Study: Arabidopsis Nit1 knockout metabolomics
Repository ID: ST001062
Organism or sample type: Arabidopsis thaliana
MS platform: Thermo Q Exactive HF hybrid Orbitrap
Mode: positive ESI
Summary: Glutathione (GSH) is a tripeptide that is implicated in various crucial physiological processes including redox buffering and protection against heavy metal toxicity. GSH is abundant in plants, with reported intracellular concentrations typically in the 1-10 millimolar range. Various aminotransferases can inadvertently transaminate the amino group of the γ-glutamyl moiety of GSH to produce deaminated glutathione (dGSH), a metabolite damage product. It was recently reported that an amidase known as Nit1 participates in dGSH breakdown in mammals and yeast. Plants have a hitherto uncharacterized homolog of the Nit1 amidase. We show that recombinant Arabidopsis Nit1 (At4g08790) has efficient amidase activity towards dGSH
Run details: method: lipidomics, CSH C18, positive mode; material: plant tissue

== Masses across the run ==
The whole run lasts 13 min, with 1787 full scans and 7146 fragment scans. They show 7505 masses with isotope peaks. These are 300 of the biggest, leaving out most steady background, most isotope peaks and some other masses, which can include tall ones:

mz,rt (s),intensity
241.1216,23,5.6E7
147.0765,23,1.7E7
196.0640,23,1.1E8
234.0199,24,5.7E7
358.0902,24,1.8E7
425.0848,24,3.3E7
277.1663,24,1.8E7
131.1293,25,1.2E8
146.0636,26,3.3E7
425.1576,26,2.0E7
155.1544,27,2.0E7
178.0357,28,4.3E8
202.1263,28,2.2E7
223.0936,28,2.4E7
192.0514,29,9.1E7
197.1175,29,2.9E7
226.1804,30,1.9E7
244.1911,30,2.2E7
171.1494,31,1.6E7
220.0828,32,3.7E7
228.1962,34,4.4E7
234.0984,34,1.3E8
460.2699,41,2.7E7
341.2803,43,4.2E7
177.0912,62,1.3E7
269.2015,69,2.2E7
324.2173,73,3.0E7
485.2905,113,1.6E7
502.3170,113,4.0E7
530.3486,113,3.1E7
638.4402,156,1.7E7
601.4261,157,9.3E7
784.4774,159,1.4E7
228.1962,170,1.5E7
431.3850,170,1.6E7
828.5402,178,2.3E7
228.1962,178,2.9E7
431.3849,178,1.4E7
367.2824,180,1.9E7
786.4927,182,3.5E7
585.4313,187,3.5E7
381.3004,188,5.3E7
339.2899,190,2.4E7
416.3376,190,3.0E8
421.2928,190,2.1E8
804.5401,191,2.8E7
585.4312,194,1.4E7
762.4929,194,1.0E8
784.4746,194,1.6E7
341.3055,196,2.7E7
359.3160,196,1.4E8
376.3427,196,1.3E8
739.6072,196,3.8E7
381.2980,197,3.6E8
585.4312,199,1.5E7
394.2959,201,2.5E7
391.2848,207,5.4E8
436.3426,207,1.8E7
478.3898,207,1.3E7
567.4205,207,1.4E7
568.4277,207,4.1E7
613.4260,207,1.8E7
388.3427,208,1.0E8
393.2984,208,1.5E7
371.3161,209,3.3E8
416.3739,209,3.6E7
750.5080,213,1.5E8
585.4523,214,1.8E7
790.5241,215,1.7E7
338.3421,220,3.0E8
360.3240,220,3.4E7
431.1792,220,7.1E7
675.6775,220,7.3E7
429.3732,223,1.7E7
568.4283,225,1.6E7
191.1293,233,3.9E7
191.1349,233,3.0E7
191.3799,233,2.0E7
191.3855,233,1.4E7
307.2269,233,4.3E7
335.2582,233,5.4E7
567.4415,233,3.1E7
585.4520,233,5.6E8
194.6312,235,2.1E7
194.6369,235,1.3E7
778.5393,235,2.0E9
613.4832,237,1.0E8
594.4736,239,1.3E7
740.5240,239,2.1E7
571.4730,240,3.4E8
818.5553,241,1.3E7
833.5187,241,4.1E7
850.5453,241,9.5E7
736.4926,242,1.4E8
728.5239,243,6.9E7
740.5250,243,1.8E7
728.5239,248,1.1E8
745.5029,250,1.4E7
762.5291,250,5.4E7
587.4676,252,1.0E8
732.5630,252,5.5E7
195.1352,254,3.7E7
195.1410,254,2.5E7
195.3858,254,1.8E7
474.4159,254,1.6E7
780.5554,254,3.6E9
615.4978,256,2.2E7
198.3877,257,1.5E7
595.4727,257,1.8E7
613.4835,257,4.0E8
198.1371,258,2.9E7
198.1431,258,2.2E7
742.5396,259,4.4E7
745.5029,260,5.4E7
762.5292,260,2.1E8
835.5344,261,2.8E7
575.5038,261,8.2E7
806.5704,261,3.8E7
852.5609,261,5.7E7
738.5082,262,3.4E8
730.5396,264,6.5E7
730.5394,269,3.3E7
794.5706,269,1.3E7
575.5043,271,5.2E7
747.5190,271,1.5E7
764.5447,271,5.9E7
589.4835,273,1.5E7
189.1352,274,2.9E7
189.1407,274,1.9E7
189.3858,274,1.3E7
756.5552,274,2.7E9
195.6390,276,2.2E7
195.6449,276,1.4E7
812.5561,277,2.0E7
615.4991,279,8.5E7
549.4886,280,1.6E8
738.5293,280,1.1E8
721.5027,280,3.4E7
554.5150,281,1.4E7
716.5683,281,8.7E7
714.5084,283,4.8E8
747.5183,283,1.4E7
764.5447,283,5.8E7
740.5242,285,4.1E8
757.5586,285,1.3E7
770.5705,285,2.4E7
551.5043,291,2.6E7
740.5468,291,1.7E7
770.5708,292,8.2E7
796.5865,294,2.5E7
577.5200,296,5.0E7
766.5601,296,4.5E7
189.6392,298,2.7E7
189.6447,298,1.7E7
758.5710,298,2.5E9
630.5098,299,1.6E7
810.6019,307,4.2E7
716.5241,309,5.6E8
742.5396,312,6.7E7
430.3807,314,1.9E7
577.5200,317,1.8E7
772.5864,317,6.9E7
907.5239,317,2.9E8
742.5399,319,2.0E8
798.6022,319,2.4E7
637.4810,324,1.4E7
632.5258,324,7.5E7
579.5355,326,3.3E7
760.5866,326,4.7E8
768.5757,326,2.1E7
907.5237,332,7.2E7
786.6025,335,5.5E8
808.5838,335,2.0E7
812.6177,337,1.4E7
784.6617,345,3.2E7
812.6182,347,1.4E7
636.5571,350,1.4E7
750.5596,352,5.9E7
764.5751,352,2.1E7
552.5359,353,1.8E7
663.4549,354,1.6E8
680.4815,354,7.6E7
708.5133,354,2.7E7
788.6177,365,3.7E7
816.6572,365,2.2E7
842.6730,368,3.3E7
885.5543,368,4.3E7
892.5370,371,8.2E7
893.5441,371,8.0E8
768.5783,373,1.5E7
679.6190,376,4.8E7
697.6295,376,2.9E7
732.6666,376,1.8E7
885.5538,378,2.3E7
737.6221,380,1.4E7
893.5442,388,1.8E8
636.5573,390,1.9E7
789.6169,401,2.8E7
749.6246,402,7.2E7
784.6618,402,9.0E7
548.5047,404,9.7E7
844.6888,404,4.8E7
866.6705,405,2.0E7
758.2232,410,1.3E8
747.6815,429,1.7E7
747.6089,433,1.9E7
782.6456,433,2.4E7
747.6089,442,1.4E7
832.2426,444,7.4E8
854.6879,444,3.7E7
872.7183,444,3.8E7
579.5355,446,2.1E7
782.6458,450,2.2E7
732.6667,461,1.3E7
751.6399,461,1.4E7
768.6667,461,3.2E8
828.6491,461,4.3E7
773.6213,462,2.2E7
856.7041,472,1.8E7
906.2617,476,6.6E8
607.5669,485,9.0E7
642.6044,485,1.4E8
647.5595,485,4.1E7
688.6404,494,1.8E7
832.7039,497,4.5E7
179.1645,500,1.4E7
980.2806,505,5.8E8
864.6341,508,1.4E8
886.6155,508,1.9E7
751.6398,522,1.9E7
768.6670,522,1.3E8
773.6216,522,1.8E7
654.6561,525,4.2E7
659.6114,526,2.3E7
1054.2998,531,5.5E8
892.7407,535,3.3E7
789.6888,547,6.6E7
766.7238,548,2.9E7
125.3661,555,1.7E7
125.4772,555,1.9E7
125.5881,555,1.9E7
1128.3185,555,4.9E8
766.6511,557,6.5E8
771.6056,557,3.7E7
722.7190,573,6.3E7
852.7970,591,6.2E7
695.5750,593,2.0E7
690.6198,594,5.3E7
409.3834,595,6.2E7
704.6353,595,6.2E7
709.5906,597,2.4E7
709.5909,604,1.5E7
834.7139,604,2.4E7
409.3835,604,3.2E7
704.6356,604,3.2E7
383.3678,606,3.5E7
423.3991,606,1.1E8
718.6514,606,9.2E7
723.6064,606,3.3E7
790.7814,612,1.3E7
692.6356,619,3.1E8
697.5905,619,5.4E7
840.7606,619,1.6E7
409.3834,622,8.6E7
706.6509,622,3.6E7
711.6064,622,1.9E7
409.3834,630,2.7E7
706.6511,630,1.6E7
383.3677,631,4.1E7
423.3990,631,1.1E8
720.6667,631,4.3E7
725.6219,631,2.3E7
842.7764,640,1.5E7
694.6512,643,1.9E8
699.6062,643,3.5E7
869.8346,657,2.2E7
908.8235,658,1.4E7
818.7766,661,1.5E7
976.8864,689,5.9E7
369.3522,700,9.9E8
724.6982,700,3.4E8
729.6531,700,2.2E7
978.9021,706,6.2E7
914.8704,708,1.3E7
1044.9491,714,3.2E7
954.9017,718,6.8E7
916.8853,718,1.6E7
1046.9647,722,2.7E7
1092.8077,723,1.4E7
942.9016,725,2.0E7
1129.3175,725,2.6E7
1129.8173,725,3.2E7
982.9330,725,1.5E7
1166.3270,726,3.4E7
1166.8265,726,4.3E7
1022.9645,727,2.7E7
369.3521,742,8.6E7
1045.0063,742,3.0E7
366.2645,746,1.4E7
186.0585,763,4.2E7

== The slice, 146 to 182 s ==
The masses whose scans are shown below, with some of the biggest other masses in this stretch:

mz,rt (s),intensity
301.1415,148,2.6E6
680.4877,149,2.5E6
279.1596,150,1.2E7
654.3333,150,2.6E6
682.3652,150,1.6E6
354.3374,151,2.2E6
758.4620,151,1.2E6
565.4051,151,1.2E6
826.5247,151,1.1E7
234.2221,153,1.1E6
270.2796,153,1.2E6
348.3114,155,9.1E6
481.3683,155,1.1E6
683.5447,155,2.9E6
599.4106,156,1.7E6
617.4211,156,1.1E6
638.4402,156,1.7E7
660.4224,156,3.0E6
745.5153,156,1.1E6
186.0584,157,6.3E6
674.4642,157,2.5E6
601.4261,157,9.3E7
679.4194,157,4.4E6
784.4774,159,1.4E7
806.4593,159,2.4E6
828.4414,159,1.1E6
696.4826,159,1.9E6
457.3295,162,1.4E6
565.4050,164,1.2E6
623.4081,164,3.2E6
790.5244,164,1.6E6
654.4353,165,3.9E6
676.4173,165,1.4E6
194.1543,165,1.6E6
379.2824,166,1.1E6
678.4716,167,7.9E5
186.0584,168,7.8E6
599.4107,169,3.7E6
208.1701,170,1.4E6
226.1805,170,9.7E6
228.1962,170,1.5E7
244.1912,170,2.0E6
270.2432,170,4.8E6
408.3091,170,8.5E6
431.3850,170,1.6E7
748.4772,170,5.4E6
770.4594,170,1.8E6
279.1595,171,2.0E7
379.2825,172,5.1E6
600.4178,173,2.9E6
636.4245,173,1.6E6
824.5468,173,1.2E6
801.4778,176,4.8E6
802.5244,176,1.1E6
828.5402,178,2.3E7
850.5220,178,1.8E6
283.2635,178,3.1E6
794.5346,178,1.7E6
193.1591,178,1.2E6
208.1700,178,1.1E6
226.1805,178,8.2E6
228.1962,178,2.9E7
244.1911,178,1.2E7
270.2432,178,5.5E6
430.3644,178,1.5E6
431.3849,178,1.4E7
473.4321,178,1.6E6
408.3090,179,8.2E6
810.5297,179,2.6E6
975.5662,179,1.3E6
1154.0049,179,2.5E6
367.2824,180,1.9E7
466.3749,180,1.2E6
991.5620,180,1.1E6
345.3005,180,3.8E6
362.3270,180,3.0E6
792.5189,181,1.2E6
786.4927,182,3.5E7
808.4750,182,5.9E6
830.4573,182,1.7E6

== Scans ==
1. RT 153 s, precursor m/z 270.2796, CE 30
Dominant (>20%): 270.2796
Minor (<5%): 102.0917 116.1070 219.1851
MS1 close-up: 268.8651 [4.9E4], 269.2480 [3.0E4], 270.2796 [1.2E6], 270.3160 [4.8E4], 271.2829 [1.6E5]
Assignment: Ion formula C17H36NO+; adduct and structure open.
Peak assignments: 270.2796 = precursor; 116.1070 = C6H14NO+; 102.0917 = C5H12NO+
Structure candidates for C17H35NO [M+H]+, most likely first: N-dodecylpentanamide, CCCCCCCCCCCCNC(=O)CCCC: 27%; Capsi-amide, CC(=O)NCCCCCCCCCCCCC(C)C: 12%; something else: 61%

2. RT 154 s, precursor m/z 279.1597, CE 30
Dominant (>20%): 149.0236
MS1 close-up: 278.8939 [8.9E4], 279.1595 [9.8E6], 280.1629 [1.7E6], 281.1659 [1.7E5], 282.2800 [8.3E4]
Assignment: Tentatively Dibutyl phthalate, CCCCOC(=O)c1ccccc1C(=O)OCCCC or a related isomer (C16H22O4, [M+H]+). Likely class: Benzene and substituted derivatives.
Peak assignments: 149.0236 = C8H5O3+
Structure candidates for C16H22O4 [M+H]+, most likely first: Dibutyl phthalate, CCCCOC(=O)c1ccccc1C(=O)OCCCC: 47%; Diisobutyl phthalate, CC(C)COC(=O)c1ccccc1C(=O)OCC(C)C: 6%; Octyl hydrogen phthalate, CCCCCCCCOC(=O)c1ccccc1C(=O)O: 6%; something else: 41%

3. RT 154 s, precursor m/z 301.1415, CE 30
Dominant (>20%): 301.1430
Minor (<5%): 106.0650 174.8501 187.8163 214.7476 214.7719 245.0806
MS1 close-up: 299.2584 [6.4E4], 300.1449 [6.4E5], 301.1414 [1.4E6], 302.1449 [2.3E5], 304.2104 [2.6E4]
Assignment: Ion formula C16H22NaO4+; adduct and structure open. Another ion of the same compound would help confirm this.

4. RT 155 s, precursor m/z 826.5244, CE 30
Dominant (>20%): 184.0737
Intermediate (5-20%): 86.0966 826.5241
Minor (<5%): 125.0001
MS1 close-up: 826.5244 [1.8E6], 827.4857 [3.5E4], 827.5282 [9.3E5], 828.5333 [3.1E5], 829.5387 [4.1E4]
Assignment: Best ion formula, uncertain: C44H77NO11P+. Likely class: Glycerophospholipids. Another ion of the same compound would help confirm this.
Peak assignments: 826.5241 = precursor; 184.0737 = C5H15NO4P+; 125.0001 = C2H6O4P+; 86.0966 = C5H12N+

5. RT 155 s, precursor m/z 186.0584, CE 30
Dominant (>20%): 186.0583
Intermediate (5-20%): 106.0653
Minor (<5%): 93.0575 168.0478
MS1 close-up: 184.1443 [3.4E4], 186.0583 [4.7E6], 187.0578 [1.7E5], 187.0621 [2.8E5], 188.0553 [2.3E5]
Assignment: Best ion formula, uncertain: C8H12NO2S+. This spectrum alone may not be enough to confirm it.
Peak assignments: 186.0583 = precursor; 168.0478 = C8H10NOS+ loss of H2O; 106.0653 = C7H8N+ loss of CH4O2S; 93.0575 = C6H7N+•

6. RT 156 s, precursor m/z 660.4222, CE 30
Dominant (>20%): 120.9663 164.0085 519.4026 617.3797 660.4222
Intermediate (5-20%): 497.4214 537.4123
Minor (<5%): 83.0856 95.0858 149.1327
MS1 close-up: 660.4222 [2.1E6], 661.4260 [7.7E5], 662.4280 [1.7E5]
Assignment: A weak lead: PE 27:0;O, C32H64NO9P, [M+Na]+.
Peak assignments: 660.4222 = precursor; 617.3797 = C30H59NaO9P+ loss of C2H5N; 537.4123 = C30H58NaO6+; 519.4026 = C30H56NaO5+; 497.4214 = C30H57O5+; 164.0085 = C2H8NNaO4P+; 149.1327 = C11H17+; 95.0858 = C7H11+; 83.0856 = C6H11+

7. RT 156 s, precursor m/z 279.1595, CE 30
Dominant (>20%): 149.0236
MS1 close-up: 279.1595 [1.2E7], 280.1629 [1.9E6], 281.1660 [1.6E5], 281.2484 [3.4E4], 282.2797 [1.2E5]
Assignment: Tentatively Dibutyl phthalate, CCCCOC(=O)c1ccccc1C(=O)OCCCC or a related isomer (C16H22O4, [M+H]+). Likely class: Benzene and substituted derivatives.
Peak assignments: 149.0236 = C8H5O3+
Structure candidates for C16H22O4 [M+H]+, most likely first: Dibutyl phthalate, CCCCOC(=O)c1ccccc1C(=O)OCCCC: 48%; Diisobutyl phthalate, CC(C)COC(=O)c1ccccc1C(=O)OCC(C)C: 7%; Octyl hydrogen phthalate, CCCCCCCCOC(=O)c1ccccc1C(=O)O: 6%; Butyl isobutyl phthalate, CCCCOC(=O)c1ccccc1C(=O)OCC(C)C: 3%; something else: 36%

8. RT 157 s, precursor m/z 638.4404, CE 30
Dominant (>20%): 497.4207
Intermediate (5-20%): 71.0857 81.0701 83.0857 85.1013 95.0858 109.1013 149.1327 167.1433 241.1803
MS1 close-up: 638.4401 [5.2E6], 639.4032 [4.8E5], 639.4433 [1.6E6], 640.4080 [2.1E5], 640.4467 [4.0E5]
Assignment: Comes out with scan 6, and the two masses fit one molecule, C32H64NO9P, as [M+Na]+ there and [M+H]+ here. The ion is then C32H65NO9P+.
Peak assignments: 497.4207 = C30H57O5+; 241.1803 = C14H25O3+; 167.1433 = C11H19O+; 149.1327 = C11H17+; 109.1013 = C8H13+; 95.0858 = C7H11+; 85.1013 = C6H13+; 83.0857 = C6H11+; 81.0701 = C6H9+; 71.0857 = C5H11+

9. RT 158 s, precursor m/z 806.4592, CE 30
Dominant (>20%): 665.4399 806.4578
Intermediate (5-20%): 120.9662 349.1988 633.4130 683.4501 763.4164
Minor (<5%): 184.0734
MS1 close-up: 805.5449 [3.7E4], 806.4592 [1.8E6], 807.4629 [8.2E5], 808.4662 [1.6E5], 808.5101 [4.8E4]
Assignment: Likely formula C41H70NO11P ([M+Na]+, ion C41H70NNaO11P+). Likely class: Glycerophospholipids.
Peak assignments: 806.4578 = precursor; 763.4164 = C39H65NaO11P+ loss of C2H5N; 349.1988 = C18H30NaO5+
Structure candidates for C41H70NO11P [M+Na]+, most likely first: CCCCCC=CCC=CCC=CCCCCC(=O)OC(COC(=O)CC=CCC1C(O)CC(O)C1C=CC(O)CCCCC)COP(=O)(O)OCCN: 12%; CCC=CCC=CCC=CCCCCCCCC(=O)OCC(COP(=O)(O)OCCN)OC(=O)CC=CCC1C(O)CC(O)C1C=CC(O)CCCCC: 7%; something else: 81%

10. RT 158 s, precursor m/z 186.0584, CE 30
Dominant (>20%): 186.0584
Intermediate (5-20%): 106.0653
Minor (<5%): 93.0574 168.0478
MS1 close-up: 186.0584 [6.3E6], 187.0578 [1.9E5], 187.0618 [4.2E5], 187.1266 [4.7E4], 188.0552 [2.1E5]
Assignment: Best ion formula, uncertain: C8H12NO2S+. This spectrum alone may not be enough to confirm it.
Peak assignments: 186.0584 = precursor; 168.0478 = C8H10NOS+ loss of H2O; 106.0653 = C7H8N+ loss of CH4O2S; 93.0574 = C6H7N+•

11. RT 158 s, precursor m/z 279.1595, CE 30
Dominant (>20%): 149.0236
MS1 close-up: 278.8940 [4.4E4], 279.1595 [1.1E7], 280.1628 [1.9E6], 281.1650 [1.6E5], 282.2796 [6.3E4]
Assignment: Tentatively Dibutyl phthalate, CCCCOC(=O)c1ccccc1C(=O)OCCCC or a related isomer (C16H22O4, [M+H]+). Likely class: Benzene and substituted derivatives.
Peak assignments: 149.0236 = C8H5O3+
Structure candidates for C16H22O4 [M+H]+, most likely first: Dibutyl phthalate, CCCCOC(=O)c1ccccc1C(=O)OCCCC: 48%; Diisobutyl phthalate, CC(C)COC(=O)c1ccccc1C(=O)OCC(C)C: 7%; Octyl hydrogen phthalate, CCCCCCCCOC(=O)c1ccccc1C(=O)O: 6%; Butyl isobutyl phthalate, CCCCOC(=O)c1ccccc1C(=O)OCC(C)C: 3%; something else: 36%

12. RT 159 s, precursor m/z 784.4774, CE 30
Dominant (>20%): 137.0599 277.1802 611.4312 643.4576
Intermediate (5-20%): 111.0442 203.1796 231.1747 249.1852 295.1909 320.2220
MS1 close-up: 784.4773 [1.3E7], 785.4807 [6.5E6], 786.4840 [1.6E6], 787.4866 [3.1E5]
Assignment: Elutes with scan 9, and the two masses fit one molecule, C41H70NO11P, as [M+Na]+ there and [M+H]+ here. The ion is then C41H71NO11P+.
Peak assignments: 643.4576 = C39H63O7+; 611.4312 = C38H59O6+; 320.2220 = C19H30NO3+; 295.1909 = C17H27O4+; 277.1802 = C17H25O3+; 249.1852 = C16H25O2+; 231.1747 = C16H23O+; 203.1796 = C15H23+; 137.0599 = C8H9O2+; 111.0442 = C6H7O2+

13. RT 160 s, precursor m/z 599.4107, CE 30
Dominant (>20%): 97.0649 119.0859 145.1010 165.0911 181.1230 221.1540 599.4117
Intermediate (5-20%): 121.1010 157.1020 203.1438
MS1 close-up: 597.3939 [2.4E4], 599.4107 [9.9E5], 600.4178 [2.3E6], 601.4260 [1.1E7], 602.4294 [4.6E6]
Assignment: Small ions: 145.1010 C11H13+, 119.0859 C9H11+, 97.0649 C6H9O+.

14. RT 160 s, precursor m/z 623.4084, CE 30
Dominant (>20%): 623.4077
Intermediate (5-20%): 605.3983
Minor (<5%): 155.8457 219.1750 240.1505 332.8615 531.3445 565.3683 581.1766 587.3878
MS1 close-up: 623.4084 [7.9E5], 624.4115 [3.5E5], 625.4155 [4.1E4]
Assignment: Likely formula C40H56O4 ([M+Na]+, ion C40H56NaO4+).
Peak assignments: 623.4077 = precursor; 605.3983 = C40H54NaO3+ loss of H2O; 531.3445 = C33H48NaO4+ loss of C7H8; 219.1750 = C15H23O+
Structure candidates for C40H56O4 [M+Na]+, most likely first: 9'-cis-neoxanthin, CC(C=C=C1C(C)(C)CC(O)CC1(C)O)=CC=CC(C)=CC=CC=C(C)C=CC=C(C)C=CC12OC1(C)CC(O)CC2(C)C: 12%; CC(=O)CC(O)CC(C)=C(C)CC(=O)C(C)=CC=CC(C)=CC=CC=C(C)C=CC=C(C)C=CC1=C(C)CC(O)CC1(C)C (in silico): 5%; capsorubin, CC(C=CC=C(C)C=CC(=O)C1(C)CC(O)CC1(C)C)=CC=CC=C(C)C=CC=C(C)C=CC(=O)C1(C)CC(O)CC1(C)C: 3%; something else: 80%

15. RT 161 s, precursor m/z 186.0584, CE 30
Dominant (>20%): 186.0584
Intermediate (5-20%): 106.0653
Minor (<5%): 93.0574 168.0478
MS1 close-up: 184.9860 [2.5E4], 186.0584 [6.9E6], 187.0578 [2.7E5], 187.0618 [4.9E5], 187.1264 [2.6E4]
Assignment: Best ion formula, uncertain: C8H12NO2S+. This spectrum alone may not be enough to confirm it.
Peak assignments: 186.0584 = precursor; 168.0478 = C8H10NOS+ loss of H2O; 106.0653 = C7H8N+ loss of CH4O2S; 93.0574 = C6H7N+•

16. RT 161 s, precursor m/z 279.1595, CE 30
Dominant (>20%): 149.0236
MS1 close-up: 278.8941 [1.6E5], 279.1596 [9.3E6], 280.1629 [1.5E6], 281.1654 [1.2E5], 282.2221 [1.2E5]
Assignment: Tentatively Dibutyl phthalate, CCCCOC(=O)c1ccccc1C(=O)OCCCC or a related isomer (C16H22O4, [M+H]+). Likely class: Benzene and substituted derivatives.
Peak assignments: 149.0236 = C8H5O3+
Structure candidates for C16H22O4 [M+H]+, most likely first: Dibutyl phthalate, CCCCOC(=O)c1ccccc1C(=O)OCCCC: 47%; Diisobutyl phthalate, CC(C)COC(=O)c1ccccc1C(=O)OCC(C)C: 4%; Octyl hydrogen phthalate, CCCCCCCCOC(=O)c1ccccc1C(=O)O: 4%; Butyl isobutyl phthalate, CCCCOC(=O)c1ccccc1C(=O)OCC(C)C: 4%; something else: 41%

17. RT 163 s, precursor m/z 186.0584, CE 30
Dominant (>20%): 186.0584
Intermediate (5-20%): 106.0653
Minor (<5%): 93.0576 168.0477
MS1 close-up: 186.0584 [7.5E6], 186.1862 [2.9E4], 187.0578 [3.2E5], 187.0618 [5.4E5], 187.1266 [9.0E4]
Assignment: Best ion formula, uncertain: C8H12NO2S+. This spectrum alone may not be enough to confirm it.
Peak assignments: 186.0584 = precursor; 168.0477 = C8H10NOS+ loss of H2O; 106.0653 = C7H8N+ loss of CH4O2S; 93.0576 = C6H7N+•

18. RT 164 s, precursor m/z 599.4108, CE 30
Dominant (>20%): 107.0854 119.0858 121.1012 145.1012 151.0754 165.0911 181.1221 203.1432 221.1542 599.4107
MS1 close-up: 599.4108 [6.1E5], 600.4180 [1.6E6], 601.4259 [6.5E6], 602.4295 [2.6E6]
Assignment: Small ions: 145.1012 C11H13+, 119.0858 C9H11+, 107.0854 C8H11+. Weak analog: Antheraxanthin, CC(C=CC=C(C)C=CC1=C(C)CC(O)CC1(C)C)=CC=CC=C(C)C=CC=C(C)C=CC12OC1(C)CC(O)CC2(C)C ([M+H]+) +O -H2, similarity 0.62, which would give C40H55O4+.

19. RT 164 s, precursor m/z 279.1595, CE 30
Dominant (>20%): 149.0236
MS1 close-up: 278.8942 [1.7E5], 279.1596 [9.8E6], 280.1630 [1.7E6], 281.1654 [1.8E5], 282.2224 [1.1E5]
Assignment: Tentatively Dibutyl phthalate, CCCCOC(=O)c1ccccc1C(=O)OCCCC or a related isomer (C16H22O4, [M+H]+). Likely class: Benzene and substituted derivatives.
Peak assignments: 149.0236 = C8H5O3+
Structure candidates for C16H22O4 [M+H]+, most likely first: Dibutyl phthalate, CCCCOC(=O)c1ccccc1C(=O)OCCCC: 48%; Diisobutyl phthalate, CC(C)COC(=O)c1ccccc1C(=O)OCC(C)C: 5%; Octyl hydrogen phthalate, CCCCCCCCOC(=O)c1ccccc1C(=O)O: 5%; Butyl isobutyl phthalate, CCCCOC(=O)c1ccccc1C(=O)OCC(C)C: 4%; something else: 38%

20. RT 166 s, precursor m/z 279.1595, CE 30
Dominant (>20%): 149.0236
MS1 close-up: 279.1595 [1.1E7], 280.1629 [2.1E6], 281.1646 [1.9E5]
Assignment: Tentatively Dibutyl phthalate, CCCCOC(=O)c1ccccc1C(=O)OCCCC or a related isomer (C16H22O4, [M+H]+). Likely class: Benzene and substituted derivatives.
Peak assignments: 149.0236 = C8H5O3+
Structure candidates for C16H22O4 [M+H]+, most likely first: Dibutyl phthalate, CCCCOC(=O)c1ccccc1C(=O)OCCCC: 48%; Diisobutyl phthalate, CC(C)COC(=O)c1ccccc1C(=O)OCC(C)C: 7%; Octyl hydrogen phthalate, CCCCCCCCOC(=O)c1ccccc1C(=O)O: 6%; Butyl isobutyl phthalate, CCCCOC(=O)c1ccccc1C(=O)OCC(C)C: 3%; something else: 36%

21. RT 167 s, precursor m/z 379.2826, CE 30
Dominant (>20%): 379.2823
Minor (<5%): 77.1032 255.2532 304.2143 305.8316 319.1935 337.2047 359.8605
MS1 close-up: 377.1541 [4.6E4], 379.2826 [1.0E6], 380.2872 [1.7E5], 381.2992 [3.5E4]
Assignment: Ion formula C21H40NaO4+; adduct and structure open. Another ion of the same compound would help confirm this.

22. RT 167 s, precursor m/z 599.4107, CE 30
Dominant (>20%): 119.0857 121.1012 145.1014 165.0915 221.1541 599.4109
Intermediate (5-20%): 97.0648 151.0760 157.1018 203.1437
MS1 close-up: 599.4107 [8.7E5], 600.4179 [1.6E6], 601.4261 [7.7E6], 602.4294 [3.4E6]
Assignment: Small ions: 165.0915 C10H13O2+, 157.1018 C12H13+, 151.0760 C9H11O2+, 145.1014 C11H13+, 119.0857 C9H11+, 97.0648 C6H9O+. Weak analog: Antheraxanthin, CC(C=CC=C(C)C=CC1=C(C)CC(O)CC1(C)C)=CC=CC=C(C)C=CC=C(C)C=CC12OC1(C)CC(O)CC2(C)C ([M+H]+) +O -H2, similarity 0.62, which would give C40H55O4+.

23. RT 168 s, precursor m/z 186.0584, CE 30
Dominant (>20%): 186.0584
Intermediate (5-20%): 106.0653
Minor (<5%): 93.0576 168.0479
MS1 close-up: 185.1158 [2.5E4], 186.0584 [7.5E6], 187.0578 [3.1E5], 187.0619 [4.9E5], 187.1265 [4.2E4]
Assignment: Best ion formula, uncertain: C8H12NO2S+. This spectrum alone may not be enough to confirm it.
Peak assignments: 186.0584 = precursor; 168.0479 = C8H10NOS+ loss of H2O; 106.0653 = C7H8N+ loss of CH4O2S; 93.0576 = C6H7N+•

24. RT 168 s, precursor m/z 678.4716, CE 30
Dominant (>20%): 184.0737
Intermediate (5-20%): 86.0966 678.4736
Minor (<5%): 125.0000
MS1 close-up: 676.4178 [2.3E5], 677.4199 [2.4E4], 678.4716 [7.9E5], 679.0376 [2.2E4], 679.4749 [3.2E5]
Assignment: Ion formula C35H69NO9P+; adduct and structure open. Likely class: Glycerophospholipids.
Peak assignments: 678.4736 = precursor; 184.0737 = C5H15NO4P+; 125.0000 = C2H6O4P+; 86.0966 = C5H12N+

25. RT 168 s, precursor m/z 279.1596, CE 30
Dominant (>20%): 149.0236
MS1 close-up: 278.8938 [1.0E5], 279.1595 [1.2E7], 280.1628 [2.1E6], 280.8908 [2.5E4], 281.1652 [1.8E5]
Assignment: Tentatively Dibutyl phthalate, CCCCOC(=O)c1ccccc1C(=O)OCCCC or a related isomer (C16H22O4, [M+H]+). Likely class: Benzene and substituted derivatives.
Peak assignments: 149.0236 = C8H5O3+
Structure candidates for C16H22O4 [M+H]+, most likely first: Dibutyl phthalate, CCCCOC(=O)c1ccccc1C(=O)OCCCC: 47%; Diisobutyl phthalate, CC(C)COC(=O)c1ccccc1C(=O)OCC(C)C: 6%; Octyl hydrogen phthalate, CCCCCCCCOC(=O)c1ccccc1C(=O)O: 5%; something else: 42%

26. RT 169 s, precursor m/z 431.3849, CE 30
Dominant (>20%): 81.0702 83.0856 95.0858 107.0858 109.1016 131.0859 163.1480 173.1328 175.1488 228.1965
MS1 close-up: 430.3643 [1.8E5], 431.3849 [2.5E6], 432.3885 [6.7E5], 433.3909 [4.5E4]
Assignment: Formula candidates: C24H51N2O4+, score 0.80. Assuming C24H51N2O4+: fragments: 228.1965 C13H26NO2+, 175.1488 C13H19+, 173.1328 C13H17+, 163.1480 C12H19+, 131.0859 C10H11+, 109.1016 C8H13+, 107.0858 C8H11+, 95.0858 C7H11+, 83.0856 C6H11+, 81.0702 C6H9+.

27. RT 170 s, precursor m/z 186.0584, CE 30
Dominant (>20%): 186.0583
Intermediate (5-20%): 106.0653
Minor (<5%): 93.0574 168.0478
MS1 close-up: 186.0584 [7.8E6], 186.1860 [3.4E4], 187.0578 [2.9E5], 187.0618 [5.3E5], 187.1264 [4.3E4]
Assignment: Best ion formula, uncertain: C8H12NO2S+. This spectrum alone may not be enough to confirm it.
Peak assignments: 186.0583 = precursor; 168.0478 = C8H10NOS+ loss of H2O; 106.0653 = C7H8N+ loss of CH4O2S; 93.0574 = C6H7N+•

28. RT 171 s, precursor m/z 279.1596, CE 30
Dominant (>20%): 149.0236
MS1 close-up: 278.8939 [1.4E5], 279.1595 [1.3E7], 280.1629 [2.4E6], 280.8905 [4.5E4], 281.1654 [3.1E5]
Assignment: Tentatively Dibutyl phthalate, CCCCOC(=O)c1ccccc1C(=O)OCCCC or a related isomer (C16H22O4, [M+H]+).
Peak assignments: 149.0236 = C8H5O3+
Structure candidates for C16H22O4 [M+H]+, most likely first: Dibutyl phthalate, CCCCOC(=O)c1ccccc1C(=O)OCCCC: 48%; Diisobutyl phthalate, CC(C)COC(=O)c1ccccc1C(=O)OCC(C)C: 6%; Octyl hydrogen phthalate, CCCCCCCCOC(=O)c1ccccc1C(=O)O: 5%; Butyl isobutyl phthalate, CCCCOC(=O)c1ccccc1C(=O)OCC(C)C: 4%; something else: 37%

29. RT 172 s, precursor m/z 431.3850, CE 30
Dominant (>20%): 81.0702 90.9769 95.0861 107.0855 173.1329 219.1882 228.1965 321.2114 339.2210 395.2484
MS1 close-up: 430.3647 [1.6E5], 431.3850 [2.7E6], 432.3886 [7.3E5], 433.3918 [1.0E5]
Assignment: Small ions: 173.1329 C13H17+, 107.0855 C8H11+, 95.0861 C7H11+, 81.0702 C6H9+.

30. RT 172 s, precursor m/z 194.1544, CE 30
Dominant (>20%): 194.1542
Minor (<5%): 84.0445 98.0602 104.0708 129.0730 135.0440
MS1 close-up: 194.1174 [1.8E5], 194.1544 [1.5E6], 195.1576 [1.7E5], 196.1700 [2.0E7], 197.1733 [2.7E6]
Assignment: Best ion formula, uncertain: C12H20NO+. This spectrum alone may not be enough to confirm it.

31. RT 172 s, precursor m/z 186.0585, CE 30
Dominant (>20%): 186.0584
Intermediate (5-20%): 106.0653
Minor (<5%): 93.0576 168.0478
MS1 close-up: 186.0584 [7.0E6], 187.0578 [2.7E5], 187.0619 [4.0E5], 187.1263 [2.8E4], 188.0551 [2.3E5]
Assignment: Best ion formula, uncertain: C8H12NO2S+. This spectrum alone may not be enough to confirm it.
Peak assignments: 186.0584 = precursor; 168.0478 = C8H10NOS+ loss of H2O; 106.0653 = C7H8N+ loss of CH4O2S; 93.0576 = C6H7N+•

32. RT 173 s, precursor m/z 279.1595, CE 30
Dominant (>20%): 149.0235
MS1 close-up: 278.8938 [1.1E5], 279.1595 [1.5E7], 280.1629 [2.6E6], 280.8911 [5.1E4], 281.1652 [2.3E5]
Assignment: Tentatively Dibutyl phthalate, CCCCOC(=O)c1ccccc1C(=O)OCCCC or a related isomer (C16H22O4, [M+H]+).
Peak assignments: 149.0235 = C8H5O3+
Structure candidates for C16H22O4 [M+H]+, most likely first: Dibutyl phthalate, CCCCOC(=O)c1ccccc1C(=O)OCCCC: 48%; Diisobutyl phthalate, CC(C)COC(=O)c1ccccc1C(=O)OCC(C)C: 7%; Octyl hydrogen phthalate, CCCCCCCCOC(=O)c1ccccc1C(=O)O: 6%; Butyl isobutyl phthalate, CCCCOC(=O)c1ccccc1C(=O)OCC(C)C: 3%; something else: 36%

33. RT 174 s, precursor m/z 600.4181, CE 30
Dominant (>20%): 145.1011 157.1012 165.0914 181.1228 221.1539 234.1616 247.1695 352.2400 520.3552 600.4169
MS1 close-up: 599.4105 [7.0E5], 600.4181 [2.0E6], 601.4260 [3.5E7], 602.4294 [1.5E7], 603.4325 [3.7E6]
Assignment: Small ions: 165.0914 C10H13O2+, 157.1012 C12H13+, 145.1011 C11H13+.

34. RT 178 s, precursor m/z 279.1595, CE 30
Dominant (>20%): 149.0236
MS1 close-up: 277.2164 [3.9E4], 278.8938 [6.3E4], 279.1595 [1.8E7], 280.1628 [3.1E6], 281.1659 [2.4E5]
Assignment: Tentatively Dibutyl phthalate, CCCCOC(=O)c1ccccc1C(=O)OCCCC or a related isomer (C16H22O4, [M+H]+). Likely class: Benzene and substituted derivatives.
Peak assignments: 149.0236 = C8H5O3+
Structure candidates for C16H22O4 [M+H]+, most likely first: Dibutyl phthalate, CCCCOC(=O)c1ccccc1C(=O)OCCCC: 48%; Diisobutyl phthalate, CC(C)COC(=O)c1ccccc1C(=O)OCC(C)C: 7%; Octyl hydrogen phthalate, CCCCCCCCOC(=O)c1ccccc1C(=O)O: 5%; something else: 40%

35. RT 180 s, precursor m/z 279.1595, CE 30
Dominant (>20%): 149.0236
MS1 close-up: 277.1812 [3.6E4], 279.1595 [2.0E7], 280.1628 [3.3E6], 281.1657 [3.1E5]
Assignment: Tentatively Dibutyl phthalate, CCCCOC(=O)c1ccccc1C(=O)OCCCC or a related isomer (C16H22O4, [M+H]+). Likely class: Benzene and substituted derivatives.
Peak assignments: 149.0236 = C8H5O3+
Structure candidates for C16H22O4 [M+H]+, most likely first: Dibutyl phthalate, CCCCOC(=O)c1ccccc1C(=O)OCCCC: 48%; Diisobutyl phthalate, CC(C)COC(=O)c1ccccc1C(=O)OCC(C)C: 7%; Octyl hydrogen phthalate, CCCCCCCCOC(=O)c1ccccc1C(=O)O: 5%; something else: 40%

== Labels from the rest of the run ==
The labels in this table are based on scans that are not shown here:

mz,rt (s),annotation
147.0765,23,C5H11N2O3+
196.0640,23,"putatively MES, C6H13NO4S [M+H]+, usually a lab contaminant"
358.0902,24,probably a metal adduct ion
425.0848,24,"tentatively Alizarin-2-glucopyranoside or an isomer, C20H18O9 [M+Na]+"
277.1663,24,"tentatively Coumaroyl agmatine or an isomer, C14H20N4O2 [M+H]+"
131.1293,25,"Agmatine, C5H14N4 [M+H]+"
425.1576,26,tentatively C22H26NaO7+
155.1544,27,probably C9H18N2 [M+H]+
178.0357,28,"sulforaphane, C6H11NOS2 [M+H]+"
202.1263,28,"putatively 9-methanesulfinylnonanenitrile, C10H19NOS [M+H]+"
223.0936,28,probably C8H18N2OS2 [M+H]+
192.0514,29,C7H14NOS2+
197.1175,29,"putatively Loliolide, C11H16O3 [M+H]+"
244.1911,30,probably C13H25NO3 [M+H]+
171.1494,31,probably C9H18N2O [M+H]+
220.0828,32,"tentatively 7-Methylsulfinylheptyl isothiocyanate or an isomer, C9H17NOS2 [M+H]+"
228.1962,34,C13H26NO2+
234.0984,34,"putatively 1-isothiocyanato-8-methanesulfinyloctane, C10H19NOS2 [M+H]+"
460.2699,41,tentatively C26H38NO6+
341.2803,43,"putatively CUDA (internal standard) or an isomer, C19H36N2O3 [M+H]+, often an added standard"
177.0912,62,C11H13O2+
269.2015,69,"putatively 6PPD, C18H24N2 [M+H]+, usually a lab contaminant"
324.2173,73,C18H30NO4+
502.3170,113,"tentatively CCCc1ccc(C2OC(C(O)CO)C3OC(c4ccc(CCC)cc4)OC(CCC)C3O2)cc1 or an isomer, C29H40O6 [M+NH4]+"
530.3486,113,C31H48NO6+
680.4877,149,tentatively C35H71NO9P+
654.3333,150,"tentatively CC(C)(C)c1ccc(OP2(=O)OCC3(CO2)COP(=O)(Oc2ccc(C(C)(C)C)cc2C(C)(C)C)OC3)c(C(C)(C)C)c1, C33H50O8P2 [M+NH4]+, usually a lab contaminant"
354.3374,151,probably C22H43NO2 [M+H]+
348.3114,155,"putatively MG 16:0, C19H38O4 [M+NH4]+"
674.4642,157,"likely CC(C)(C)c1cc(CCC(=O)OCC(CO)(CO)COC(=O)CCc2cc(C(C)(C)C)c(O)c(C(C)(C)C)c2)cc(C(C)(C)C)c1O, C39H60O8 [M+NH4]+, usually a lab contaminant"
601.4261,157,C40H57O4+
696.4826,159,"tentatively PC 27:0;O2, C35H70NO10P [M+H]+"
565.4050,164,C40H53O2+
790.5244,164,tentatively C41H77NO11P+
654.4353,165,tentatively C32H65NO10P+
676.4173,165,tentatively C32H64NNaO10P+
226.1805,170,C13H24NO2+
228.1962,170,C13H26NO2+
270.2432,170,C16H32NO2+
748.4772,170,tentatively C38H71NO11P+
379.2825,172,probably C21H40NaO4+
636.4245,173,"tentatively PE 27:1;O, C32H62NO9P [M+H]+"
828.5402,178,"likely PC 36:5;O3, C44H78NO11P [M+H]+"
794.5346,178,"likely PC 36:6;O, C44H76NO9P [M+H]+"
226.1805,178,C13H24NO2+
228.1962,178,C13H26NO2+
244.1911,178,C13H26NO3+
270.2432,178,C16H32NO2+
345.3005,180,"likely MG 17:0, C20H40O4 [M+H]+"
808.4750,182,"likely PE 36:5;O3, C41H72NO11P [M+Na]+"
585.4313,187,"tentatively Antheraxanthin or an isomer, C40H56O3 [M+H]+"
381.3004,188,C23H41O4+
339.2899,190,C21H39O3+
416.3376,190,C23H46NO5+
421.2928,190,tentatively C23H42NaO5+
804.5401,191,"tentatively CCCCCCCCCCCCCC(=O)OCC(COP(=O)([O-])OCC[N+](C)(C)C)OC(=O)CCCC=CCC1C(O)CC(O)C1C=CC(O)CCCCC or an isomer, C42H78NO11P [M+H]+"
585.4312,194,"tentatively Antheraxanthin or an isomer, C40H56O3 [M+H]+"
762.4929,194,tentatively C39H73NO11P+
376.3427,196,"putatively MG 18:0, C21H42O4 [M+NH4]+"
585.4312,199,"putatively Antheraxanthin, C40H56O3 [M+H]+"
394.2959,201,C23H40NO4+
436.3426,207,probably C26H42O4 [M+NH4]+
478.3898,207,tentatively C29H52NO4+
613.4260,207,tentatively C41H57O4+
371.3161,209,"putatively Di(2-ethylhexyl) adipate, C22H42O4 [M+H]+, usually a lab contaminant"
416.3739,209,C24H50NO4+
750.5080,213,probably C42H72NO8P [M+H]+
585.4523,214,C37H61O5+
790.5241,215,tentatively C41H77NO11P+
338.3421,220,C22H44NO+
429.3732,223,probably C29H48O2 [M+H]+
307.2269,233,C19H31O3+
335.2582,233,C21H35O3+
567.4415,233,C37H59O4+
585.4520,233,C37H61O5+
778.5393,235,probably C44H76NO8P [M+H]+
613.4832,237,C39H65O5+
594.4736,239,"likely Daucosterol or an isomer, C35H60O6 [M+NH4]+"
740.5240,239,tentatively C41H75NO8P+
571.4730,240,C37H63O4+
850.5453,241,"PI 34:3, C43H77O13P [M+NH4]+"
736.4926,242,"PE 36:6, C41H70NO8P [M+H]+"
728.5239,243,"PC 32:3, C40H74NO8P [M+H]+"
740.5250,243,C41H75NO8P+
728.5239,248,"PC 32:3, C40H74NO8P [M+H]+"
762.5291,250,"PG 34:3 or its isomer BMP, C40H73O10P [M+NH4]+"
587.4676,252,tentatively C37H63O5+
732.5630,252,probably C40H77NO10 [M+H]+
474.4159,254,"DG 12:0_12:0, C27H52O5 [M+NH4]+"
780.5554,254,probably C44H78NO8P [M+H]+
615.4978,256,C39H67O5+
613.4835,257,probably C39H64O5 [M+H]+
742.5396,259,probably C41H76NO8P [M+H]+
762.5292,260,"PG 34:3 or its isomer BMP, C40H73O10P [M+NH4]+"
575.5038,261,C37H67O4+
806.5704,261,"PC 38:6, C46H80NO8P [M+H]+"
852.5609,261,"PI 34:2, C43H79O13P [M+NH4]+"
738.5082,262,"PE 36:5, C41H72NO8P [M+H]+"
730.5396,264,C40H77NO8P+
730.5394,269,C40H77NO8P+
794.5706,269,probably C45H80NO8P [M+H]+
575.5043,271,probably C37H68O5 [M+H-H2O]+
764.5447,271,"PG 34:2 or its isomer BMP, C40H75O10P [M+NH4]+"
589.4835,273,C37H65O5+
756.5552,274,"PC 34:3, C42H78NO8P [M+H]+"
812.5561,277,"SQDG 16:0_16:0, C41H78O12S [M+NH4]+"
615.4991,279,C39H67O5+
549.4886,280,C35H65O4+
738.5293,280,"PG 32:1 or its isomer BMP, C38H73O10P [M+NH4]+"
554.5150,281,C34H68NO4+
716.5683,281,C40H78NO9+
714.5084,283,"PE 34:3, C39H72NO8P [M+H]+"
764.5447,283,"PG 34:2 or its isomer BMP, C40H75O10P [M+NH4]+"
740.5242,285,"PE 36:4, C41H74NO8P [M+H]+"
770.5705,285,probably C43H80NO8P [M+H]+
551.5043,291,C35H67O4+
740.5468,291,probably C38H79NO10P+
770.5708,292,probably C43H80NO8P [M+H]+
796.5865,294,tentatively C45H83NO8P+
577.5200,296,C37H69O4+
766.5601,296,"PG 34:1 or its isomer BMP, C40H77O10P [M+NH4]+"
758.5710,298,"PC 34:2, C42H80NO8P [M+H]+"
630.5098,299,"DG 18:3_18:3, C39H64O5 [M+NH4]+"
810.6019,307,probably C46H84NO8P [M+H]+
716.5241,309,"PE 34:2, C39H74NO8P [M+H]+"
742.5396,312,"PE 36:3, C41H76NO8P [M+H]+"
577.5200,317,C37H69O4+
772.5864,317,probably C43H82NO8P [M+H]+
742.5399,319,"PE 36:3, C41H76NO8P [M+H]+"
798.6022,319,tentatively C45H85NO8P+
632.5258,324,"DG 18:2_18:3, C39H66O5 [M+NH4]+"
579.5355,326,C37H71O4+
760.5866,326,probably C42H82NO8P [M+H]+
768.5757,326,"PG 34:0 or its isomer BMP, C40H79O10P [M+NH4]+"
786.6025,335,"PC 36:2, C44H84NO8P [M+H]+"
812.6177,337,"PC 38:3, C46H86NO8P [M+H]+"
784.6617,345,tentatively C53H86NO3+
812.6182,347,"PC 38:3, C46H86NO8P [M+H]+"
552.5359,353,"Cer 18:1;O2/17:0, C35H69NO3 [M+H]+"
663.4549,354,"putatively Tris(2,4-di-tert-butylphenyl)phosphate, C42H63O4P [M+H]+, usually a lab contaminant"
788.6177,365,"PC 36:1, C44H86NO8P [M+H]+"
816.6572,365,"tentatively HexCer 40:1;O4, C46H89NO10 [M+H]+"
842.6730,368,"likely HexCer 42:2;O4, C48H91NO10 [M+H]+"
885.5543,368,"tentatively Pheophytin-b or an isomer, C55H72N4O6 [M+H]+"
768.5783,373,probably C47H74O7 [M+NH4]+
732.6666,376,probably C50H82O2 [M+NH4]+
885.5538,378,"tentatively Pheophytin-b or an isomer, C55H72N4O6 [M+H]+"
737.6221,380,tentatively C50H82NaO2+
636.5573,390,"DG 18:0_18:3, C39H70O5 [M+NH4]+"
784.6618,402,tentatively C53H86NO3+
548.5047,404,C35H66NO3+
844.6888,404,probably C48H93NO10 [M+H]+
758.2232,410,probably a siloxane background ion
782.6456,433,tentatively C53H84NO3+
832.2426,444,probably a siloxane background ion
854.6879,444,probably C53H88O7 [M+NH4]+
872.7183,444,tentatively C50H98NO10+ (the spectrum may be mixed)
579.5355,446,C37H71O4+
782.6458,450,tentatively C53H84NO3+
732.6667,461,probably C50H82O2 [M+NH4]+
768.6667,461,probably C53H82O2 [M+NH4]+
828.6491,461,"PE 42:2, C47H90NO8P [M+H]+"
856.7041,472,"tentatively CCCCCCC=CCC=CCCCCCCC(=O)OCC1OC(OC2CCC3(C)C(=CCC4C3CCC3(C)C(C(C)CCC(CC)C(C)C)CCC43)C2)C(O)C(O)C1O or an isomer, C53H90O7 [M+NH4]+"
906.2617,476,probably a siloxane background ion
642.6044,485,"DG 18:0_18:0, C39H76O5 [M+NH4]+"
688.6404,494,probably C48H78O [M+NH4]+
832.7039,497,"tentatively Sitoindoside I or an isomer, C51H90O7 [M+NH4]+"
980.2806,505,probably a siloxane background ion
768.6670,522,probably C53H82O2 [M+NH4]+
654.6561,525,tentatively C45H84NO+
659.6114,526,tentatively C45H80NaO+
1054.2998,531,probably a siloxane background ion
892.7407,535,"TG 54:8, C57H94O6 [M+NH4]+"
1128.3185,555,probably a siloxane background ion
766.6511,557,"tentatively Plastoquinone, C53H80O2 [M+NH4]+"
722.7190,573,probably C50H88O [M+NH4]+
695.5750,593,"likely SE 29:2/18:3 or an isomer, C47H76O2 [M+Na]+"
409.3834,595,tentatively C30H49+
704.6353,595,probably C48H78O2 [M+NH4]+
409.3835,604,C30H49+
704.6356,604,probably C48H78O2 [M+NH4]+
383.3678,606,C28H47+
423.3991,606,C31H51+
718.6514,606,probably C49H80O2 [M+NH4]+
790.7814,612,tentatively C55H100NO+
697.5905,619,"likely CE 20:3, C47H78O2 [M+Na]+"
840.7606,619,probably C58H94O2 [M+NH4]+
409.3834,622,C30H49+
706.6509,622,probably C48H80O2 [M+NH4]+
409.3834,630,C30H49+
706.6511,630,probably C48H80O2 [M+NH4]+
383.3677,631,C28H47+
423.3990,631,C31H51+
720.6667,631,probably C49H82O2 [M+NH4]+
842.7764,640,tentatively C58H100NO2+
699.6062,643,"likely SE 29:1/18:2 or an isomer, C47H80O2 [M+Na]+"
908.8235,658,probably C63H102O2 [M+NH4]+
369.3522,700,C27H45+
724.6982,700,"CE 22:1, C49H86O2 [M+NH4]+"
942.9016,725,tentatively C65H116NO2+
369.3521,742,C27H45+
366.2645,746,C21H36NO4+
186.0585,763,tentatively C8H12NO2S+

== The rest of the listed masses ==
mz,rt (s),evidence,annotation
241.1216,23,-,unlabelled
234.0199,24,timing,"probably [M+K]+ of the molecule that gives 196.0640 (putatively MES), usually a lab contaminant"
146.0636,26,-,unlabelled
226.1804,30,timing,probably [M+H-H2O]+ of the molecule that gives 244.1911 (C13H25NO3)
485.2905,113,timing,probably [M+H]+ of the molecule that gives 502.3170 (C29H40O6)
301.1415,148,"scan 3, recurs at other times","probably C16H22NaO4+ (perhaps background, or a peak's tail)"
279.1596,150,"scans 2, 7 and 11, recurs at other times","tentatively Dibutyl phthalate or an isomer, C16H22O4 [M+H]+, usually a lab contaminant (perhaps background, or a peak's tail)"
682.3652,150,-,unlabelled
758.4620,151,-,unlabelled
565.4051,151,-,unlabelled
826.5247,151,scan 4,tentatively C44H77NO11P+
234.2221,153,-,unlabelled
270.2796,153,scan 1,C17H36NO+
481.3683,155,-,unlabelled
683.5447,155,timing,probably [2M+Na]+ of the molecule that gives 348.3114 (putatively MG 16:0)
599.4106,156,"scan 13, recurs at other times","unlabelled (perhaps background, or a peak's tail)"
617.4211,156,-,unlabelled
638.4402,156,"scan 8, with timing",probably [M+H]+ of the molecule that gives 660.4224 (tentatively PE 27:0;O)
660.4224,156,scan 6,"tentatively PE 27:0;O, C32H64NO9P [M+Na]+"
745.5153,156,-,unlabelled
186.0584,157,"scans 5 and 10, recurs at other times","tentatively C8H12NO2S+ (perhaps background, or a peak's tail)"
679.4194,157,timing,"probably [M+Na]+ of the molecule that gives 674.4642 (C39H60O8), usually a lab contaminant"
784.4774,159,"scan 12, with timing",probably [M+H]+ of the molecule that gives 806.4593 (C41H70NO11P)
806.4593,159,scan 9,probably C41H70NO11P [M+Na]+
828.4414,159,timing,probably [M+2Na-H]+ of the molecule that gives 806.4593 (C41H70NO11P)
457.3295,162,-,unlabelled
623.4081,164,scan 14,probably C40H56O4 [M+Na]+
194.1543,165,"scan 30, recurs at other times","tentatively C12H20NO+ (perhaps background, or a peak's tail)"
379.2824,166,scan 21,probably C21H40NaO4+
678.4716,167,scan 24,C35H69NO9P+
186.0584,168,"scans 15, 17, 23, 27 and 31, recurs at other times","tentatively C8H12NO2S+ (perhaps background, or a peak's tail)"
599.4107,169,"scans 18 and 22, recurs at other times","unlabelled (perhaps background, or a peak's tail)"
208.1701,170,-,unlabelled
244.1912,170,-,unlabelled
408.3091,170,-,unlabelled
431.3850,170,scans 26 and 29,unlabelled
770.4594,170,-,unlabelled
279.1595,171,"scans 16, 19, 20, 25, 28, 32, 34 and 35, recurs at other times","tentatively Dibutyl phthalate or an isomer, C16H22O4 [M+H]+, usually a lab contaminant (perhaps background, or a peak's tail)"
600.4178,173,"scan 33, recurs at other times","unlabelled (perhaps background, or a peak's tail)"
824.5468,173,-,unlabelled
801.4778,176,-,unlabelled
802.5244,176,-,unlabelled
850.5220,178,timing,probably [M+Na]+ of the molecule that gives 828.5402 (likely PC 36:5;O3)
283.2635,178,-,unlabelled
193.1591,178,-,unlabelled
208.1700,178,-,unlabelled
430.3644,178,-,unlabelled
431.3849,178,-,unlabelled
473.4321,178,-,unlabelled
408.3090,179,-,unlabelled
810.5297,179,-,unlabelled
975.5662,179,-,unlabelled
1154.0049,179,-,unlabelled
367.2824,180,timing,probably [M+Na]+ of the molecule that gives 345.3005 (likely MG 17:0)
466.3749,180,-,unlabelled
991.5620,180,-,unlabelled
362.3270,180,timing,probably [M+NH4]+ of the molecule that gives 345.3005 (likely MG 17:0)
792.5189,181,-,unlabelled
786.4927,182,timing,probably [M+H]+ of the molecule that gives 808.4750 (likely PE 36:5;O3)
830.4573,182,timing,probably [M+2Na-H]+ of the molecule that gives 808.4750 (likely PE 36:5;O3)
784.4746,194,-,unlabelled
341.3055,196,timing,probably [M+H-H2O]+ of the molecule that gives 376.3427 (putatively MG 18:0)
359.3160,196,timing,probably [M+H]+ of the molecule that gives 376.3427 (putatively MG 18:0)
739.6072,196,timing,probably [2M+Na]+ of the molecule that gives 376.3427 (putatively MG 18:0)
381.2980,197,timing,probably [M+Na]+ of the molecule that gives 376.3427 (putatively MG 18:0)
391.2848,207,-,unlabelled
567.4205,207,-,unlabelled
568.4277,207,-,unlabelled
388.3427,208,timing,"probably [M+NH4]+ of the molecule that gives 371.3161 (putatively Di(2-ethylhexyl) adipate), usually a lab contaminant"
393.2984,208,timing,"probably [M+Na]+ of the molecule that gives 371.3161 (putatively Di(2-ethylhexyl) adipate), usually a lab contaminant"
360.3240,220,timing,probably [M+Na]+ of the molecule that gives 338.3421 (C22H43NO)
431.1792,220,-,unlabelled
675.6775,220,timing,probably [2M+H]+ of the molecule that gives 338.3421 (C22H43NO)
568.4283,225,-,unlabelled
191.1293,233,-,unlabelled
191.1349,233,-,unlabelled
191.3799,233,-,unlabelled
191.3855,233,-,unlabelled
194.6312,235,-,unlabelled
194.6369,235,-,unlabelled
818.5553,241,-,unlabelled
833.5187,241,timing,probably [M+H]+ of the molecule that gives 850.5453 (PI 34:3)
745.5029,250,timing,probably [M+H]+ of the molecule that gives 762.5291 (PG 34:3 or its isomer BMP)
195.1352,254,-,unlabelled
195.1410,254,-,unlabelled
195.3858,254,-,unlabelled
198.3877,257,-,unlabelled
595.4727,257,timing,probably [M+H-H2O]+ of the molecule that gives 613.4835 (C39H64O5)
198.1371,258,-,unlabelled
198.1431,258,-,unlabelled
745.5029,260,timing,probably [M+H]+ of the molecule that gives 762.5292 (PG 34:3 or its isomer BMP)
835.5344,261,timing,probably [M+H]+ of the molecule that gives 852.5609 (PI 34:2)
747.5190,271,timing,probably [M+H]+ of the molecule that gives 764.5447 (PG 34:2 or its isomer BMP)
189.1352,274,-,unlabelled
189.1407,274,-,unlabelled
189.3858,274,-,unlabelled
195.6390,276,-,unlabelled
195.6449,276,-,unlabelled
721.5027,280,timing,probably [M+H]+ of the molecule that gives 738.5293 (PG 32:1 or its isomer BMP)
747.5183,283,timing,probably [M+H]+ of the molecule that gives 764.5447 (PG 34:2 or its isomer BMP)
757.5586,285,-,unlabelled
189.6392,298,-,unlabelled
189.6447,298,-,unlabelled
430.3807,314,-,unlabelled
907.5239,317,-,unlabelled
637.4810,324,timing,probably [M+Na]+ of the molecule that gives 632.5258 (DG 18:2_18:3)
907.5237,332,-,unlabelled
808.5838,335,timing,probably [M+Na]+ of the molecule that gives 786.6025 (PC 36:2)
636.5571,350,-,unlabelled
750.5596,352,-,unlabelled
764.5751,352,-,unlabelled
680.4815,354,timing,"probably [M+NH4]+ of the molecule that gives 663.4549 (putatively Tris(2,4-di-tert-butylphenyl)phosphate), usually a lab contaminant"
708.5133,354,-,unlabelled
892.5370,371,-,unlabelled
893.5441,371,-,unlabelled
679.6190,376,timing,probably [M+H-2H2O]+ of the molecule that gives 732.6666 (C50H82O2)
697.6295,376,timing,probably [M+H-H2O]+ of the molecule that gives 732.6666 (C50H82O2)
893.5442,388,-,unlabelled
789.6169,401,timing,probably [M+Na]+ of the molecule that gives 784.6618 (tentatively C53H82O3)
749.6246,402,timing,probably [M+H-H2O]+ of the molecule that gives 784.6618 (tentatively C53H82O3)
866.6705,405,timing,probably [M+Na]+ of the molecule that gives 844.6888 (C48H93NO10)
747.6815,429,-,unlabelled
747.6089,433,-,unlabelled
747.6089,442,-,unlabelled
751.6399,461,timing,probably [M+H]+ of the molecule that gives 768.6667 (C53H82O2)
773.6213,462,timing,probably [M+Na]+ of the molecule that gives 768.6667 (C53H82O2)
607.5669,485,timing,probably [M+H-H2O]+ of the molecule that gives 642.6044 (DG 18:0_18:0)
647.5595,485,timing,probably [M+Na]+ of the molecule that gives 642.6044 (DG 18:0_18:0)
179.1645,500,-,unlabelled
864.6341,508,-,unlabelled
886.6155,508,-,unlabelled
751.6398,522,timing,probably [M+H]+ of the molecule that gives 768.6670 (C53H82O2)
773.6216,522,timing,probably [M+Na]+ of the molecule that gives 768.6670 (C53H82O2)
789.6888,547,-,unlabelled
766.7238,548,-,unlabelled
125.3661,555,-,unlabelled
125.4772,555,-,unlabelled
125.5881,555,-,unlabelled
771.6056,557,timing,probably [M+Na]+ of the molecule that gives 766.6511 (tentatively Plastoquinone)
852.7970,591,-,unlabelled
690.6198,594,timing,probably [M+NH4]+ of the molecule that gives 695.5750 (likely SE 29:2/18:3 or an isomer)
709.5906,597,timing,probably [M+Na]+ of the molecule that gives 704.6353 (C48H78O2)
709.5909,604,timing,probably [M+Na]+ of the molecule that gives 704.6356 (C48H78O2)
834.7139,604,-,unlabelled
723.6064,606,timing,probably [M+Na]+ of the molecule that gives 718.6514 (C49H80O2)
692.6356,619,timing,probably [M+NH4]+ of the molecule that gives 697.5905 (likely CE 20:3)
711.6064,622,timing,probably [M+Na]+ of the molecule that gives 706.6509 (C48H80O2)
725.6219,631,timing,probably [M+Na]+ of the molecule that gives 720.6667 (C49H82O2)
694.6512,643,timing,probably [M+NH4]+ of the molecule that gives 699.6062 (likely SE 29:1/18:2 or an isomer)
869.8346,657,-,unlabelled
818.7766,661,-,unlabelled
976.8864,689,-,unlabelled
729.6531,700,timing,probably [M+Na]+ of the molecule that gives 724.6982 (CE 22:1)
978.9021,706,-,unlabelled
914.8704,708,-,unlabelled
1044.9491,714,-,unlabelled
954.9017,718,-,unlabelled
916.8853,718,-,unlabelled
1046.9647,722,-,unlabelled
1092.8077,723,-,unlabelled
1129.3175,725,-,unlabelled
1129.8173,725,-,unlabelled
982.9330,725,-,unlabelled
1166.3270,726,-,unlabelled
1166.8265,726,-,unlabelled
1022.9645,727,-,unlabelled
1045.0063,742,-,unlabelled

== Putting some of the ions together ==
- At 23 s, 2 masses probably come from one molecule, putatively MES (C6H13NO4S), usually a lab contaminant: 196.0640 [M+H]+ and 234.0199 [M+K]+.
- At 30 s, 2 masses probably come from one molecule, C13H25NO3: 244.1911 [M+H]+ and 226.1804 [M+H-H2O]+.
- At 113 s, 2 masses probably come from one molecule, tentatively CCCc1ccc(C2OC(C(O)CO)C3OC(c4ccc(CCC)cc4)OC(CCC)C3O2)cc1 or an isomer (C29H40O6): 502.3170 [M+NH4]+ and 485.2905 [M+H]+.
- At 155 s, 2 masses probably come from one molecule, putatively MG 16:0 (C19H38O4): 348.3114 [M+NH4]+ and 683.5447 [2M+Na]+.
- At 156 s, 2 masses probably come from one molecule, tentatively PE 27:0;O (C32H64NO9P): 660.4224 [M+Na]+ and 638.4402 [M+H]+.
- At 157 s, 2 masses probably come from one molecule, likely CC(C)(C)c1cc(CCC(=O)OCC(CO)(CO)COC(=O)CCc2cc(C(C)(C)C)c(O)c(C(C)(C)C)c2)cc(C(C)(C)C)c1O (C39H60O8), usually a lab contaminant: 674.4642 [M+NH4]+ and 679.4194 [M+Na]+.
- At 159 s, 3 masses probably come from one molecule, C41H70NO11P: 806.4593 [M+Na]+, 784.4774 [M+H]+ and 828.4414 [M+2Na-H]+.
- At 178 s, 2 masses probably come from one molecule, likely PC 36:5;O3 (C44H78NO11P): 828.5402 [M+H]+ and 850.5220 [M+Na]+.
- At 180 s, 3 masses probably come from one molecule, likely MG 17:0 (C20H40O4): 345.3005 [M+H]+, 367.2824 [M+Na]+ and 362.3270 [M+NH4]+.
- At 182 s, 3 masses probably come from one molecule, likely PE 36:5;O3 (C41H72NO11P): 808.4750 [M+Na]+, 786.4927 [M+H]+ and 830.4573 [M+2Na-H]+.
- At 196 s, 5 masses probably come from one molecule, putatively MG 18:0 (C21H42O4): 376.3427 [M+NH4]+, 359.3160 [M+H]+, 381.2980 [M+Na]+, 341.3055 [M+H-H2O]+ and 739.6072 [2M+Na]+.
- At 209 s, 3 masses probably come from one molecule, putatively Di(2-ethylhexyl) adipate (C22H42O4), usually a lab contaminant: 371.3161 [M+H]+, 393.2984 [M+Na]+ and 388.3427 [M+NH4]+.
- At 220 s, 3 masses probably come from one molecule, C22H43NO: 338.3421 [M+H]+, 360.3240 [M+Na]+ and 675.6775 [2M+H]+.
- At 241 s, 2 masses probably come from one molecule, PI 34:3 (C43H77O13P): 850.5453 [M+NH4]+ and 833.5187 [M+H]+.
- At 250 s, 2 masses probably come from one molecule, PG 34:3 or its isomer BMP (C40H73O10P): 762.5291 [M+NH4]+ and 745.5029 [M+H]+.
- At 257 s, 2 masses probably come from one molecule, C39H64O5: 613.4835 [M+H]+ and 595.4727 [M+H-H2O]+.
- At 260 s, 2 masses probably come from one molecule, PG 34:3 or its isomer BMP (C40H73O10P): 762.5292 [M+NH4]+ and 745.5029 [M+H]+.
- At 261 s, 2 masses probably come from one molecule, PI 34:2 (C43H79O13P): 852.5609 [M+NH4]+ and 835.5344 [M+H]+.
- At 271 s, 2 masses probably come from one molecule, PG 34:2 or its isomer BMP (C40H75O10P): 764.5447 [M+NH4]+ and 747.5190 [M+H]+.
- At 280 s, 2 masses probably come from one molecule, PG 32:1 or its isomer BMP (C38H73O10P): 738.5293 [M+NH4]+ and 721.5027 [M+H]+.
- At 283 s, 2 masses probably come from one molecule, PG 34:2 or its isomer BMP (C40H75O10P): 764.5447 [M+NH4]+ and 747.5183 [M+H]+.
- At 324 s, 2 masses probably come from one molecule, DG 18:2_18:3 (C39H66O5): 632.5258 [M+NH4]+ and 637.4810 [M+Na]+.
- At 335 s, 2 masses probably come from one molecule, PC 36:2 (C44H84NO8P): 786.6025 [M+H]+ and 808.5838 [M+Na]+.
- At 354 s, 2 masses probably come from one molecule, putatively Tris(2,4-di-tert-butylphenyl)phosphate (C42H63O4P), usually a lab contaminant: 663.4549 [M+H]+ and 680.4815 [M+NH4]+.
- At 376 s, 3 masses probably come from one molecule, C50H82O2: 732.6666 [M+NH4]+, 697.6295 [M+H-H2O]+ and 679.6190 [M+H-2H2O]+.
- At 402 s, 3 masses probably come from one molecule, C53H82O3: 784.6618 [M+NH4]+, 789.6169 [M+Na]+ and 749.6246 [M+H-H2O]+.
- At 404 s, 2 masses probably come from one molecule, C48H93NO10: 844.6888 [M+H]+ and 866.6705 [M+Na]+.
- At 461 s, 3 masses probably come from one molecule, C53H82O2: 768.6667 [M+NH4]+, 751.6399 [M+H]+ and 773.6213 [M+Na]+.
- At 485 s, 3 masses probably come from one molecule, DG 18:0_18:0 (C39H76O5): 642.6044 [M+NH4]+, 647.5595 [M+Na]+ and 607.5669 [M+H-H2O]+.
- At 522 s, 3 masses probably come from one molecule, C53H82O2: 768.6670 [M+NH4]+, 751.6398 [M+H]+ and 773.6216 [M+Na]+.
- At 557 s, 2 masses probably come from one molecule, tentatively Plastoquinone (C53H80O2): 766.6511 [M+NH4]+ and 771.6056 [M+Na]+.
- At 593 s, 2 masses probably come from one molecule, likely SE 29:2/18:3 or an isomer (C47H76O2): 695.5750 [M+Na]+ and 690.6198 [M+NH4]+.
- At 595 s, 2 masses probably come from one molecule, C48H78O2: 704.6353 [M+NH4]+ and 709.5906 [M+Na]+.
- At 604 s, 2 masses probably come from one molecule, C48H78O2: 704.6356 [M+NH4]+ and 709.5909 [M+Na]+.
- At 606 s, 2 masses probably come from one molecule, C49H80O2: 718.6514 [M+NH4]+ and 723.6064 [M+Na]+.
- At 619 s, 2 masses probably come from one molecule, likely CE 20:3 (C47H78O2): 697.5905 [M+Na]+ and 692.6356 [M+NH4]+.
- At 622 s, 2 masses probably come from one molecule, C48H80O2: 706.6509 [M+NH4]+ and 711.6064 [M+Na]+.
- At 631 s, 2 masses probably come from one molecule, C49H82O2: 720.6667 [M+NH4]+ and 725.6219 [M+Na]+.
- At 643 s, 2 masses probably come from one molecule, likely SE 29:1/18:2 or an isomer (C47H80O2): 699.6062 [M+Na]+ and 694.6512 [M+NH4]+.
- At 700 s, 2 masses probably come from one molecule, CE 22:1 (C49H86O2): 724.6982 [M+NH4]+ and 729.6531 [M+Na]+.